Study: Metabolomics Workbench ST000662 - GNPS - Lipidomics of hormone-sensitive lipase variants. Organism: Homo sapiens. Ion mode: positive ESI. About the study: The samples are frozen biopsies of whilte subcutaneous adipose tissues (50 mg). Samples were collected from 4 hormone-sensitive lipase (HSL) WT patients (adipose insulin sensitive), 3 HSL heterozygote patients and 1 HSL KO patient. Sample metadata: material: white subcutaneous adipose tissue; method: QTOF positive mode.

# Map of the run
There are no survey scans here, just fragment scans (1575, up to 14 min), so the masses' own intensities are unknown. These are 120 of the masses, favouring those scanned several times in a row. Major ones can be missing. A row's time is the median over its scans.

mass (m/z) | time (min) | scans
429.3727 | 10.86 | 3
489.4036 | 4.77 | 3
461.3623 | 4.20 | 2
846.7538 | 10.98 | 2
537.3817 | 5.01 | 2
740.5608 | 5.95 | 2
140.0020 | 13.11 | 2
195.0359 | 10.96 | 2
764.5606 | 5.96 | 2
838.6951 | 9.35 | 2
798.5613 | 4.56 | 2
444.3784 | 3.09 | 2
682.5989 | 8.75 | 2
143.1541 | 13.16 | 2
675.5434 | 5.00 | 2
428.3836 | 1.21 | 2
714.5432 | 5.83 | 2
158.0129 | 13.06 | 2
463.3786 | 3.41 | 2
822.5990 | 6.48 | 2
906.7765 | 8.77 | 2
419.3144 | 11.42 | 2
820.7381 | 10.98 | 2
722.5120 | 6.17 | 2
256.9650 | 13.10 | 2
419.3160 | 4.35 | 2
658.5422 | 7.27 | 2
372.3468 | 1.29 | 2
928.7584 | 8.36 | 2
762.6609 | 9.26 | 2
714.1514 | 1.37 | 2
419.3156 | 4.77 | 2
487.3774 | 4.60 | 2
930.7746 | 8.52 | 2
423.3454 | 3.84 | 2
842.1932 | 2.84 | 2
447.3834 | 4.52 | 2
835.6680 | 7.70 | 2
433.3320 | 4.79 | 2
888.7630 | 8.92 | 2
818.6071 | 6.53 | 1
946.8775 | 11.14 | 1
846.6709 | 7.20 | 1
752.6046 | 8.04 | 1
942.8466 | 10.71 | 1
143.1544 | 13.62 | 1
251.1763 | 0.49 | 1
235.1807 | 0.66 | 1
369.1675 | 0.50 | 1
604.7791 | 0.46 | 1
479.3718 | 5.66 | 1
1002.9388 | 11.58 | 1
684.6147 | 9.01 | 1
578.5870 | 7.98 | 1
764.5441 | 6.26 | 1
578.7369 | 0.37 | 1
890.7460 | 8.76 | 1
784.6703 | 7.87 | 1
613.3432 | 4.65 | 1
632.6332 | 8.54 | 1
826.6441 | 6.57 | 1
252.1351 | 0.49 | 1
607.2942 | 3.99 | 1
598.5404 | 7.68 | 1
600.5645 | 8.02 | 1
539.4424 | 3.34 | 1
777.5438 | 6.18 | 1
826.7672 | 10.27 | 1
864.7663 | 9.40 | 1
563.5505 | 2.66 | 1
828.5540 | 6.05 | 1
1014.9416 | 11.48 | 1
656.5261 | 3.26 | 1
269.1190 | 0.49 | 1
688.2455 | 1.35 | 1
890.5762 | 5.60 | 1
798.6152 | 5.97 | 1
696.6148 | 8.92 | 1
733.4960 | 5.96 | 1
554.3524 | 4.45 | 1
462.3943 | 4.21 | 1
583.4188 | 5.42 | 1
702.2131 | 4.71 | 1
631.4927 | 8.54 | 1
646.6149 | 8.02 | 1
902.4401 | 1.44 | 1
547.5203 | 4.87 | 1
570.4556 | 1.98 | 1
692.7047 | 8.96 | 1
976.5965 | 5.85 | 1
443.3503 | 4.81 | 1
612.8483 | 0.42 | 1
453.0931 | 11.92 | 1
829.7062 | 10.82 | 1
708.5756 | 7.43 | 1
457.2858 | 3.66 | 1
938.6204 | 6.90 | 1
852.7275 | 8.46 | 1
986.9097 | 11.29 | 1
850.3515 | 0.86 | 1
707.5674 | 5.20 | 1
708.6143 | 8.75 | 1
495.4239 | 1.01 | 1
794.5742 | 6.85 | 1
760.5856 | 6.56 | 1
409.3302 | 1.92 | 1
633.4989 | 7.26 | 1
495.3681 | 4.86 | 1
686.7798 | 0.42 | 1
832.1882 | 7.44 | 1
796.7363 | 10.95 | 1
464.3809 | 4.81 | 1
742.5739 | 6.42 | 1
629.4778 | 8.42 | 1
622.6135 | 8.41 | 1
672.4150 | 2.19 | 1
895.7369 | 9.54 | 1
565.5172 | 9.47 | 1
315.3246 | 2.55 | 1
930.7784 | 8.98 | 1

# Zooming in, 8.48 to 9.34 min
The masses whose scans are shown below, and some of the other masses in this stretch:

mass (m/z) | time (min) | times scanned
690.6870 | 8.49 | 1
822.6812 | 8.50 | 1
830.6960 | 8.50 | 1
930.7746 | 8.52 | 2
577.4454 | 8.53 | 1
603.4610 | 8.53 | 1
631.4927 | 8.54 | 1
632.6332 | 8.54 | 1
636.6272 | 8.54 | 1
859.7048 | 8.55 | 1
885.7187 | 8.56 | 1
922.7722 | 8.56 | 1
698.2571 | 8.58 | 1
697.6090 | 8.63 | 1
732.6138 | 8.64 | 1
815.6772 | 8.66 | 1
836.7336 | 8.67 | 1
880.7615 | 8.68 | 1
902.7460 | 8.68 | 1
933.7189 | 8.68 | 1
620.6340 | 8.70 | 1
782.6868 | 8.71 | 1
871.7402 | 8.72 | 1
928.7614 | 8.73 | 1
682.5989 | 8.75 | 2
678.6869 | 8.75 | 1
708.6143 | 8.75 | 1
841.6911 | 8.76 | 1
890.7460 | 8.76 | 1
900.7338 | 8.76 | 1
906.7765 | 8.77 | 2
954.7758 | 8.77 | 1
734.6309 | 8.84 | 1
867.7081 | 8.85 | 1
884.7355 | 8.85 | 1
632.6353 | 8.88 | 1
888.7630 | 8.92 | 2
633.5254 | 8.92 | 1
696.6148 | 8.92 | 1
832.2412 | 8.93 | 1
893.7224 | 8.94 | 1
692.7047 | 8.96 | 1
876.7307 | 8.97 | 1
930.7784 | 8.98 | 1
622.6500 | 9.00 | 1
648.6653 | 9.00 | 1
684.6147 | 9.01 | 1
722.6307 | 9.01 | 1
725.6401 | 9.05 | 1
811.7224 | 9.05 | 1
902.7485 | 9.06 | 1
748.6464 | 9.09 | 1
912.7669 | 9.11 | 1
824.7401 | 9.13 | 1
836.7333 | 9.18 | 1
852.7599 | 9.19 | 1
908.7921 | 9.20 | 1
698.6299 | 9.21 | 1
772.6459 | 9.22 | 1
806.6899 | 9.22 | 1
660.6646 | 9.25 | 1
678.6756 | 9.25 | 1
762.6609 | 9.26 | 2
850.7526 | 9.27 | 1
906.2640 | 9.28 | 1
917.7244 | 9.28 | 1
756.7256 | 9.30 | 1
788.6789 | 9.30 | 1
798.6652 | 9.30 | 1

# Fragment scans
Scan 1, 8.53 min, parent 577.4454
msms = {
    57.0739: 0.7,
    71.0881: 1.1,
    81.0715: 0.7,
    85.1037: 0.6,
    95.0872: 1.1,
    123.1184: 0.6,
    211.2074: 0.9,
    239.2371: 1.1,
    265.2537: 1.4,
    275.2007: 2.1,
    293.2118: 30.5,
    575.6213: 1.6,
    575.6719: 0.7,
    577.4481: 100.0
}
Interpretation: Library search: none. Tentative formulas, best first: C35H61O6+, score 0.82. If right, neutral C35H60O6, [M+H]+. Under C35H61O6+: peaks explained: 293.2118 C18H29O3+, 275.2007 C18H27O2+, 265.2537 C18H33O+.

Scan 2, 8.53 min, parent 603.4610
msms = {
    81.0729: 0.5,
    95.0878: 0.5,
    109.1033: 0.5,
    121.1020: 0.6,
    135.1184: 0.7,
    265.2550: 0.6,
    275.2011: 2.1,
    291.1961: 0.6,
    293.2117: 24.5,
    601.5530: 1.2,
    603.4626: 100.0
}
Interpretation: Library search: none. Tentative formulas, best first: C37H63O6+, score 0.33.

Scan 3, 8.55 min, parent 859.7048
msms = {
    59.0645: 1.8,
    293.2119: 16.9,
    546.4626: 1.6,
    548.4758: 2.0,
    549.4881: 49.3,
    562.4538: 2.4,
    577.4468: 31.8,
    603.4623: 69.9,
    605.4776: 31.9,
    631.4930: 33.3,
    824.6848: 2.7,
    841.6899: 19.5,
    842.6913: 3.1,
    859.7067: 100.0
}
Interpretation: Ion formula probably C53H95O8+. Another ion of the same compound would help confirm this.
Assigned peaks: 293.2119 = C18H29O3+; 549.4881 = C35H65O4+; 577.4468 = C35H61O6+; 603.4623 = C37H63O6+; 605.4776 = C37H65O6+; 631.4930 = C39H67O6+; 841.6899 = C53H93O7+ (H2O lost); 859.7067 = C53H95O8+ precursor

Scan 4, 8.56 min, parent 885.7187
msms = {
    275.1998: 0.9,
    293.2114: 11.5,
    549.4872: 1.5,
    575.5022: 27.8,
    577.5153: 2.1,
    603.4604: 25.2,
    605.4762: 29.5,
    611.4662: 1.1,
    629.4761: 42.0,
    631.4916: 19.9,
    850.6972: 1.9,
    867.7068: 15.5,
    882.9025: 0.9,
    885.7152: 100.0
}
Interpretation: Ion formula probably C55H97O8+.
Assigned peaks: 293.2114 = C18H29O3+; 575.5022 = C37H67O4+; 603.4604 = C37H63O6+; 605.4762 = C37H65O6+; 629.4761 = C39H65O6+; 631.4916 = C39H67O6+; 867.7068 = C55H95O7+ (H2O lost); 885.7152 = C55H97O8+ precursor

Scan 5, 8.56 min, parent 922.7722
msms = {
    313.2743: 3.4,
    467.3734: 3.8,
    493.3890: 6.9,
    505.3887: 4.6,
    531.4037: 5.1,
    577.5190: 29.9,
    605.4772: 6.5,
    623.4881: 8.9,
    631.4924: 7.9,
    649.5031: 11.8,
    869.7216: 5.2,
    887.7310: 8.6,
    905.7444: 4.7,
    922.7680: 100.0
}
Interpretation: Ion formula probably C55H104NO9+.
Assigned peaks: 313.2743 = C19H37O3+; 467.3734 = C28H51O5+; 493.3890 = C30H53O5+; 505.3887 = C31H53O5+; 577.5190 = C37H69O4+; 605.4772 = C37H65O6+; 623.4881 = C37H67O7+; 649.5031 = C39H69O7+; 869.7216 = C55H97O7+ (2 H2O + NH3 lost); 887.7310 = C55H99O8+ (H2O + NH3 lost); 905.7444 = C55H101O9+ (NH3 lost); 922.7680 = C55H104NO9+ precursor

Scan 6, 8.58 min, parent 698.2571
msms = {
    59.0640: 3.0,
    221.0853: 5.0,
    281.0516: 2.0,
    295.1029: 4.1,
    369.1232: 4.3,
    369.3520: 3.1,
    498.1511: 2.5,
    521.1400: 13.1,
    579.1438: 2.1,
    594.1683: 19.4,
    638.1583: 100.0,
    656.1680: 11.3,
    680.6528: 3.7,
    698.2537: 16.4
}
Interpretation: Likely siloxane background ion. This scan alone may not settle the call.

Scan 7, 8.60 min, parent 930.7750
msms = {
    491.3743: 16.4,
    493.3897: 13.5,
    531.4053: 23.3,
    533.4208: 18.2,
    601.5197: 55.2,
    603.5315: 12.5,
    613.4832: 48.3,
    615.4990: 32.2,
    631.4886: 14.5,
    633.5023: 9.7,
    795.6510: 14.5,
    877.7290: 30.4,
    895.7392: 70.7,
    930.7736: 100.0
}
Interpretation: Composition C57H104NO8+; not identified further. This scan alone may not settle the call.
Assigned peaks: 491.3743 = C30H51O5+; 493.3897 = C30H53O5+; 531.4053 = C33H55O5+; 533.4208 = C33H57O5+; 601.5197 = C39H69O4+; 603.5315 = C39H71O4+; 613.4832 = C39H65O5+; 615.4990 = C39H67O5+; 877.7290 = C57H97O6+ (2 H2O + NH3 lost); 895.7392 = C57H99O7+ (H2O + NH3 lost); 930.7736 = C57H104NO8+ precursor

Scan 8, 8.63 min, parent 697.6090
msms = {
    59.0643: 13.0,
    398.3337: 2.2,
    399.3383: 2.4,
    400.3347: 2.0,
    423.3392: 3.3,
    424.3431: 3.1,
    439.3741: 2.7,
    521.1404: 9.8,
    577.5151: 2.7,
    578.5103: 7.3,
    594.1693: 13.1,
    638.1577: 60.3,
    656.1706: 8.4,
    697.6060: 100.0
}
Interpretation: Composition C41H81N2O6+; not identified further. Another ion of the same compound would help confirm this.

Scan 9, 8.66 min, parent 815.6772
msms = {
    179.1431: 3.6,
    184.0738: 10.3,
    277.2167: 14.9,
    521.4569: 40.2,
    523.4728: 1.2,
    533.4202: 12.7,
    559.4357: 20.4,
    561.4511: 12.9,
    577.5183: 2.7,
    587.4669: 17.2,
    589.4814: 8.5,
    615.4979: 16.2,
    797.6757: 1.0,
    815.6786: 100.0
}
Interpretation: Ion formula probably C49H92NaO7+.
Assigned peaks: 179.1431 = C12H19O+; 277.2167 = C18H29O2+; 559.4357 = C33H60NaO5+; 587.4669 = C35H64NaO5+; 615.4979 = C37H68NaO5+; 815.6786 = C49H92NaO7+ precursor

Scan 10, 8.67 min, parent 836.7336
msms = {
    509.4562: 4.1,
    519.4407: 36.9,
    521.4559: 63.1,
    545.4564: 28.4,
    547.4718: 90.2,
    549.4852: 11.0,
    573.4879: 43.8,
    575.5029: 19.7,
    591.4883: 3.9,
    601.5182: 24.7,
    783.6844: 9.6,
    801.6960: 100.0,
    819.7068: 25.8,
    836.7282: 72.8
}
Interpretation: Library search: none. No confident formula. Precursor loses NH3 to 819.7068, H2O + NH3 to 801.6960.

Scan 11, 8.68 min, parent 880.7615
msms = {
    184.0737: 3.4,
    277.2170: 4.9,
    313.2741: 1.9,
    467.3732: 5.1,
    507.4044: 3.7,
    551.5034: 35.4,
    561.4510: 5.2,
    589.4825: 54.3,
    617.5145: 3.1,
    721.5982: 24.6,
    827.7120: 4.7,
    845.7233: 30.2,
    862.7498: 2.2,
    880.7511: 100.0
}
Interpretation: Composition C53H102NO8+; not identified further.
Assigned peaks: 277.2170 = C18H29O2+; 467.3732 = C28H51O5+; 507.4044 = C31H55O5+; 551.5034 = C35H67O4+; 721.5982 = C44H81O7+; 827.7120 = C53H95O6+ (2 H2O + NH3 lost); 845.7233 = C53H97O7+ (H2O + NH3 lost); 862.7498 = C53H100NO7+ (H2O lost); 880.7511 = C53H102NO8+ precursor

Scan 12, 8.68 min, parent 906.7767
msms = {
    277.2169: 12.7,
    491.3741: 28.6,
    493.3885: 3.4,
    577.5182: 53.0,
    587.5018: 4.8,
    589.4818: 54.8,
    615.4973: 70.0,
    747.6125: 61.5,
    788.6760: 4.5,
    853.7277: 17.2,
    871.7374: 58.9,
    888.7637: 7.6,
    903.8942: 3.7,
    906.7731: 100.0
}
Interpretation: Composition C55H104NO8+; not identified further.
Assigned peaks: 277.2169 = C18H29O2+; 491.3741 = C30H51O5+; 493.3885 = C30H53O5+; 577.5182 = C37H69O4+; 587.5018 = C38H67O4+; 589.4818 = C37H65O5+; 747.6125 = C46H83O7+; 788.6760 = C49H90NO6+; 853.7277 = C55H97O6+ (2 H2O + NH3 lost); 871.7374 = C55H99O7+ (H2O + NH3 lost); 888.7637 = C55H102NO7+ (H2O lost); 906.7731 = C55H104NO8+ precursor

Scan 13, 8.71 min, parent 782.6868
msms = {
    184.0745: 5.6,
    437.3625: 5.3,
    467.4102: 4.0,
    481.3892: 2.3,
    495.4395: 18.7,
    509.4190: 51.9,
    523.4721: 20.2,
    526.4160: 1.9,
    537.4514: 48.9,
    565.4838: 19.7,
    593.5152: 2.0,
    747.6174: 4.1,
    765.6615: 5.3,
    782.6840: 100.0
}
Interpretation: Ion formula probably C47H92NO7+.
Assigned peaks: 437.3625 = C27H49O4+; 467.4102 = C29H55O4+; 481.3892 = C29H53O5+; 495.4395 = C31H59O4+; 509.4190 = C31H57O5+; 523.4721 = C33H63O4+; 537.4514 = C33H61O5+; 565.4838 = C35H65O5+; 765.6615 = C47H89O7+ (NH3 lost); 782.6840 = C47H92NO7+ precursor

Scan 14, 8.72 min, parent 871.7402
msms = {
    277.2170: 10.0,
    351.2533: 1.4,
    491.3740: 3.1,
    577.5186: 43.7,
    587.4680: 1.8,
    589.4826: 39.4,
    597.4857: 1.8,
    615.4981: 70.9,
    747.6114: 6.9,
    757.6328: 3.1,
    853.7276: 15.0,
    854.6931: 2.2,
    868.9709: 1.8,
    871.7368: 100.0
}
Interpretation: Ion formula probably C55H99O7+.
Assigned peaks: 277.2170 = C18H29O2+; 491.3740 = C30H51O5+; 577.5186 = C37H69O4+; 589.4826 = C37H65O5+; 615.4981 = C39H67O5+; 747.6114 = C46H83O7+; 757.6328 = C48H85O6+; 853.7276 = C55H97O6+ (H2O lost); 871.7368 = C55H99O7+ precursor

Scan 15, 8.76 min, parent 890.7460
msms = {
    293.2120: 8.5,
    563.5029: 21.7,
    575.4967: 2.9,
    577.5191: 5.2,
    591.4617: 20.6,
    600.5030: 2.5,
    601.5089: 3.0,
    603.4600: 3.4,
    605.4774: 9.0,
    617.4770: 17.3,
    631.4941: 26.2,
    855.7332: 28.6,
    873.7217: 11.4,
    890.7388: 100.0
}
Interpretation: Ion formula probably C54H100NO8+.
Assigned peaks: 293.2120 = C18H29O3+; 563.5029 = C36H67O4+; 577.5191 = C37H69O4+; 591.4617 = C36H63O6+; 600.5030 = C38H66NO4+; 601.5089 = C38H67NO4+•; 603.4600 = C37H63O6+; 605.4774 = C37H65O6+; 617.4770 = C38H65O6+; 631.4941 = C39H67O6+; 855.7332 = C54H97NO6+•; 873.7217 = C54H97O8+ (NH3 lost); 890.7388 = C54H100NO8+ precursor

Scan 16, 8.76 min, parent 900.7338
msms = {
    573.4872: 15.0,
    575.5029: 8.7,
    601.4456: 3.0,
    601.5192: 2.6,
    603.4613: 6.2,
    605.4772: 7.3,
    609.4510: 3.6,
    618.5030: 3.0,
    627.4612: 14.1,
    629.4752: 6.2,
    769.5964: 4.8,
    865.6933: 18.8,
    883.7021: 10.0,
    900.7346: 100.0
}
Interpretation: Ion formula probably C55H98NO8+.
Assigned peaks: 573.4872 = C37H65O4+; 575.5029 = C37H67O4+; 601.4456 = C37H61O6+; 601.5192 = C39H69O4+; 603.4613 = C37H63O6+; 605.4772 = C37H65O6+; 627.4612 = C39H63O6+; 629.4752 = C39H65O6+; 769.5964 = C48H81O7+; 865.6933 = C55H93O7+ (H2O + NH3 lost); 883.7021 = C55H95O8+ (NH3 lost); 900.7346 = C55H98NO8+ precursor

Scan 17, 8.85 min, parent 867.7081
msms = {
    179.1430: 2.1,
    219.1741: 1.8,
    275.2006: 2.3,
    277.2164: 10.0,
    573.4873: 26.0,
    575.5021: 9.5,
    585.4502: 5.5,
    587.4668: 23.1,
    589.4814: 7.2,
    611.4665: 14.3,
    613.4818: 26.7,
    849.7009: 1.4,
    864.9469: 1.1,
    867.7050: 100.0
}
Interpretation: Ion formula probably C55H95O7+.
Assigned peaks: 179.1430 = C12H19O+; 219.1741 = C15H23O+; 275.2006 = C18H27O2+; 277.2164 = C18H29O2+; 573.4873 = C37H65O4+; 575.5021 = C37H67O4+; 585.4502 = C37H61O5+; 587.4668 = C37H63O5+; 589.4814 = C37H65O5+; 611.4665 = C39H63O5+; 613.4818 = C39H65O5+; 849.7009 = C55H93O6+ (H2O lost); 867.7050 = C55H95O7+ precursor

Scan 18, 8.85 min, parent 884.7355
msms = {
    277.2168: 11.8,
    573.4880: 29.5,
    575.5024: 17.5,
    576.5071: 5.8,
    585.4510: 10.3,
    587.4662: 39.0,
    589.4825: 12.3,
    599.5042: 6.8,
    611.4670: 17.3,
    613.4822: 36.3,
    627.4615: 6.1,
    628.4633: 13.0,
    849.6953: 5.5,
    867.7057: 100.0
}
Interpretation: Ion C55H98NO7+, likely [M+NH4]+ of C55H94O7; structure open. Likely class: Glycerolipids.
Assigned peaks: 277.2168 = C18H29O2+; 573.4880 = C37H65O4+; 575.5024 = C37H67O4+; 585.4510 = C37H61O5+; 587.4662 = C37H63O5+; 589.4825 = C37H65O5+; 599.5042 = C39H67O4+; 611.4670 = C39H63O5+; 613.4822 = C39H65O5+; 627.4615 = C39H63O6+; 849.6953 = C55H93O6+ (H2O + NH3 lost); 867.7057 = C55H95O7+ (NH3 lost)

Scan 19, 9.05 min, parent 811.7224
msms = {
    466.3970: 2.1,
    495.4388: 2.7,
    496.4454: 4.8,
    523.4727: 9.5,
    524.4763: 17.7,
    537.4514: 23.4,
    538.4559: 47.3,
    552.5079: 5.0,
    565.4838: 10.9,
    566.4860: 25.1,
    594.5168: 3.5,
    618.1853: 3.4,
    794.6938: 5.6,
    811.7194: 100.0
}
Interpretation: Ion formula probably C49H96NO7+. What was isolated is the M+1 isotope of that ion.

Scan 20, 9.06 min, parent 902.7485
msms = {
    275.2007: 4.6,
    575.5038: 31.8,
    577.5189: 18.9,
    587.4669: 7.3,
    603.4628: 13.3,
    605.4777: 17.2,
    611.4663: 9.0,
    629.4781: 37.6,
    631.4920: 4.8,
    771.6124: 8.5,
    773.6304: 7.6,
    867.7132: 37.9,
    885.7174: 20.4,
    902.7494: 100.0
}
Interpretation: Ion formula probably C55H100NO8+.
Assigned peaks: 275.2007 = C18H27O2+; 575.5038 = C37H67O4+; 577.5189 = C37H69O4+; 587.4669 = C37H63O5+; 603.4628 = C37H63O6+; 605.4777 = C37H65O6+; 629.4781 = C39H65O6+; 631.4920 = C39H67O6+; 771.6124 = C48H83O7+; 773.6304 = C48H85O7+; 867.7132 = C55H95O7+ (H2O + NH3 lost); 885.7174 = C55H97O8+ (NH3 lost); 902.7494 = C55H100NO8+ precursor

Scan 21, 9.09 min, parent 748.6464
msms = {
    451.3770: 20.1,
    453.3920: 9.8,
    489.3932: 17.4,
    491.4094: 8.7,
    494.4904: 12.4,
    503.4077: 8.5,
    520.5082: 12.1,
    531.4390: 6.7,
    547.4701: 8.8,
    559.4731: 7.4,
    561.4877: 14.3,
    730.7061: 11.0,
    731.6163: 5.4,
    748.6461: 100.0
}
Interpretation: Ion formula probably C46H86NO6+.
Assigned peaks: 451.3770 = C28H51O4+; 453.3920 = C28H53O4+; 489.3932 = C31H53O4+; 491.4094 = C31H55O4+; 494.4904 = C32H64NO2+; 503.4077 = C32H55O4+; 520.5082 = C34H66NO2+; 531.4390 = C34H59O4+; 547.4701 = C35H63O4+; 559.4731 = C36H63O4+; 561.4877 = C36H65O4+; 731.6163 = C46H83O6+ (NH3 lost); 748.6461 = C46H86NO6+ precursor

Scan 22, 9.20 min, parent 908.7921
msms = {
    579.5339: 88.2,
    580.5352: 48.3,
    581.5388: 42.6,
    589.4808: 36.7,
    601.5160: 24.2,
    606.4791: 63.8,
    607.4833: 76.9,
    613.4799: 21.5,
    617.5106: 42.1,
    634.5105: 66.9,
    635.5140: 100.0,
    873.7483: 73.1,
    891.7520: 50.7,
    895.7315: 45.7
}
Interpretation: Ion formula probably C55H106NO8+. This scan alone may not settle the call.

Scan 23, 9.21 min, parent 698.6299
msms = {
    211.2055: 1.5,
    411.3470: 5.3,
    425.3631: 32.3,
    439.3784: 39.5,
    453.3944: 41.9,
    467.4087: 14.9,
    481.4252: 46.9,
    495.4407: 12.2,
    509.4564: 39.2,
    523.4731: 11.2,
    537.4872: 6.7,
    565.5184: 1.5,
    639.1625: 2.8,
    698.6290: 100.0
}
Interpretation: Level 3: TG 39:0 | C42H80O6 | [M+NH4]+.
Assigned peaks: 411.3470 = C25H47O4+; 425.3631 = C26H49O4+; 439.3784 = C27H51O4+; 453.3944 = C28H53O4+; 467.4087 = C29H55O4+; 481.4252 = C30H57O4+; 495.4407 = C31H59O4+; 509.4564 = C32H61O4+; 523.4731 = C33H63O4+; 537.4872 = C34H65O4+; 698.6290 = C42H84NO6+ precursor

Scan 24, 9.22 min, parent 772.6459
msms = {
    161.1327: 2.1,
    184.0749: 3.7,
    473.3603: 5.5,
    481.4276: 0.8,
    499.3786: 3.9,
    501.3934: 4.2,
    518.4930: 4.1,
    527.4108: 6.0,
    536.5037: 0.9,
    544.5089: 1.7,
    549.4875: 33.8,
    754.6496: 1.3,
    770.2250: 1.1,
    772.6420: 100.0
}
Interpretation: Ion formula probably C48H86NO6+.
Assigned peaks: 161.1327 = C12H17+; 184.0749 = C12H10NO+; 473.3603 = C30H49O4+; 499.3786 = C32H51O4+; 501.3934 = C32H53O4+; 518.4930 = C34H64NO2+; 527.4108 = C34H55O4+; 544.5089 = C36H66NO2+; 549.4875 = C35H65O4+; 772.6420 = C48H86NO6+ precursor

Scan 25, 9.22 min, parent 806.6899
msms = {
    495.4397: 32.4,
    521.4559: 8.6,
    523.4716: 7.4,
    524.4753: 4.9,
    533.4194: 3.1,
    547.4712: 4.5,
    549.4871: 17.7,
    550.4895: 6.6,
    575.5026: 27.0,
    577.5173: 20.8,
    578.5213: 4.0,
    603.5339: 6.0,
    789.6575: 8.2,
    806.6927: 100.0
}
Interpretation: Ion formula probably C49H92NO7+.
Assigned peaks: 495.4397 = C31H59O4+; 521.4559 = C33H61O4+; 523.4716 = C33H63O4+; 533.4194 = C33H57O5+; 547.4712 = C35H63O4+; 549.4871 = C35H65O4+; 575.5026 = C37H67O4+; 577.5173 = C37H69O4+; 603.5339 = C39H71O4+; 789.6575 = C49H89O7+ (NH3 lost); 806.6927 = C49H92NO7+ precursor

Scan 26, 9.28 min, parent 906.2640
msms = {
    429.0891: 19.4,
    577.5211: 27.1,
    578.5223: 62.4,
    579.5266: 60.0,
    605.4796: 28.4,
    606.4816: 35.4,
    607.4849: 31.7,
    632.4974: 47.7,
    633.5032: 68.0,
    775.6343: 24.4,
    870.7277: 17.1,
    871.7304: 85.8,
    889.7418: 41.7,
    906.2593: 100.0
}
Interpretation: Likely siloxane background ion. This scan alone may not settle the call.

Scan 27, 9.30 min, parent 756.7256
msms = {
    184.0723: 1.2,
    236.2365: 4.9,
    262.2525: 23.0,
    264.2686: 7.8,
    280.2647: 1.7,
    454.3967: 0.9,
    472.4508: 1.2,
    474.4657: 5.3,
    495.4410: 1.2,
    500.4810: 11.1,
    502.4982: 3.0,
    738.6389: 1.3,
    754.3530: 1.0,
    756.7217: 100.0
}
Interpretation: A weak lead: Cer 50:4;O2, C50H93NO3, [M+H]+.
Assigned peaks: 236.2365 = C16H30N+; 262.2525 = C18H32N+; 264.2686 = C18H34N+; 280.2647 = C18H34NO+; 472.4508 = C32H58NO+; 474.4657 = C32H60NO+; 500.4810 = C34H62NO+; 502.4982 = C34H64NO+; 756.7217 = C50H94NO3+ precursor

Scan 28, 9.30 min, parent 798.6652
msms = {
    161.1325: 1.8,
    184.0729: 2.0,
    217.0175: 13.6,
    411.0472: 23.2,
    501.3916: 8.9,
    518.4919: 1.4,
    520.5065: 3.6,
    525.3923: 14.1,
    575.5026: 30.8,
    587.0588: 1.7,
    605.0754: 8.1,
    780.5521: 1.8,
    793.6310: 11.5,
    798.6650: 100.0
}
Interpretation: Ion formula probably C50H88NO6+.
Assigned peaks: 161.1325 = C12H17+; 501.3916 = C32H53O4+; 518.4919 = C34H64NO2+; 520.5065 = C34H66NO2+; 525.3923 = C34H53O4+; 575.5026 = C37H67O4+; 798.6650 = C50H88NO6+ precursor

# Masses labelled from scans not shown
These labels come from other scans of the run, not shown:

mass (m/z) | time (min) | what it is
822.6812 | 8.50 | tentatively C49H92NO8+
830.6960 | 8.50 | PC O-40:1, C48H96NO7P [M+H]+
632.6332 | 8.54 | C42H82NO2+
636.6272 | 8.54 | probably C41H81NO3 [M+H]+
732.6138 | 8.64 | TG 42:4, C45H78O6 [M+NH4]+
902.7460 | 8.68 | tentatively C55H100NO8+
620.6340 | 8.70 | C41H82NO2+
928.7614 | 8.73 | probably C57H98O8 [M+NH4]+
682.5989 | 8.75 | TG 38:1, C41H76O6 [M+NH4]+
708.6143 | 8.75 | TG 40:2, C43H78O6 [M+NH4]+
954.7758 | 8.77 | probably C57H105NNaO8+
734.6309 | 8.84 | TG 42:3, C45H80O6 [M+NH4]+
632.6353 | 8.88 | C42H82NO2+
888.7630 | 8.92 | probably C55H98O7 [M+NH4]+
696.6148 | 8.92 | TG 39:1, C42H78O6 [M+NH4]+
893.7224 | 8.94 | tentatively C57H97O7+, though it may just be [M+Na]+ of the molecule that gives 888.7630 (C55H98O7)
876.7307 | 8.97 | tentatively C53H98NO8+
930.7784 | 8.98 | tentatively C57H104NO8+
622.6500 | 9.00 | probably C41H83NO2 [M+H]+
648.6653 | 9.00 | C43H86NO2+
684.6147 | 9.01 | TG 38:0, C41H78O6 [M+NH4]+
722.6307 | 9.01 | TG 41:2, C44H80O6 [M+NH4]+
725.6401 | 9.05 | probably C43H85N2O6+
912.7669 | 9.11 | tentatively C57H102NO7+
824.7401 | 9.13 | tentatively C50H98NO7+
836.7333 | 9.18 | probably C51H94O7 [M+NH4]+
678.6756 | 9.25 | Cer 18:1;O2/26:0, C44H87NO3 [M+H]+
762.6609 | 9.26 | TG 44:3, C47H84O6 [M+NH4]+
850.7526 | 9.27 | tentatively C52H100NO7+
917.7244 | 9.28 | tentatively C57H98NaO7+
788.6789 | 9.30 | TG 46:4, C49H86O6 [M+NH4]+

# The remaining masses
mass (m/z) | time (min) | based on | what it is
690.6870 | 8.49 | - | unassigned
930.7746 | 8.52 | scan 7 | probably C57H104NO8+
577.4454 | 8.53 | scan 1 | unassigned
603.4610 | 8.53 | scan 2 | unassigned
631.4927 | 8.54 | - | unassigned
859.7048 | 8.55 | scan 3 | tentatively C53H95O8+
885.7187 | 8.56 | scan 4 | tentatively C55H97O8+
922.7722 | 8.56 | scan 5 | tentatively C55H104NO9+
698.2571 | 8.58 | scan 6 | probably a siloxane background ion
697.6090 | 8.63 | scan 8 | probably C41H81N2O6+
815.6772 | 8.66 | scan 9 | tentatively C49H92NaO7+
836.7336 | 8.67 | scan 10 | unassigned
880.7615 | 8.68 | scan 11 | C53H102NO8+
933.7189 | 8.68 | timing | probably [M+Na]+ of the molecule that gives 928.7614 (C57H98O8)
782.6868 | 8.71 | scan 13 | tentatively C47H92NO7+
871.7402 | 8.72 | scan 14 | tentatively C55H99O7+
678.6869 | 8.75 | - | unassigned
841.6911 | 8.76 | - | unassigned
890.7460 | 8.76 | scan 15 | tentatively C54H100NO8+
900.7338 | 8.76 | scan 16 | tentatively C55H98NO8+
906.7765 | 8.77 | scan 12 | C55H104NO8+
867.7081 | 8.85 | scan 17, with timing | probably [M+H]+ of the molecule that gives 884.7355 (C55H94O7)
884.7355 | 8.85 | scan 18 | probably C55H94O7 [M+NH4]+
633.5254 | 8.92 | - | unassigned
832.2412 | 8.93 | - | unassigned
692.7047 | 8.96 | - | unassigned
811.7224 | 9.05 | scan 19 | perhaps an isotope peak of C49H96NO7+
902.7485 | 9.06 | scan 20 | tentatively C55H100NO8+
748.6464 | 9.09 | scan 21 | tentatively C46H86NO6+
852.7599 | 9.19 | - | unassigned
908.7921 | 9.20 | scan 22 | tentatively C55H106NO8+
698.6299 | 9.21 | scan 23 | TG 39:0, C42H80O6 [M+NH4]+
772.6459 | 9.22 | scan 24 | tentatively C48H86NO6+
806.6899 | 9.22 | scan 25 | tentatively C49H92NO7+
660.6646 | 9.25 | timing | probably [M+H-H2O]+ of the molecule that gives 678.6756 (Cer 18:1;O2/26:0)
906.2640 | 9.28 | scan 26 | probably a siloxane background ion
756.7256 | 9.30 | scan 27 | tentatively Cer 50:4;O2, C50H93NO3 [M+H]+
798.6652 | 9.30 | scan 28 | tentatively C50H88NO6+

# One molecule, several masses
- At 8.73 min, 2 masses probably come from one molecule, C57H98O8: 928.7614 [M+NH4]+ and 933.7189 [M+Na]+.
- At 8.85 min, 2 masses probably come from one molecule, C55H94O7: 884.7355 [M+NH4]+ and 867.7081 [M+H]+.
- At 9.25 min, 2 masses probably come from one molecule, Cer 18:1;O2/26:0 (C44H87NO3): 678.6756 [M+H]+ and 660.6646 [M+H-H2O]+.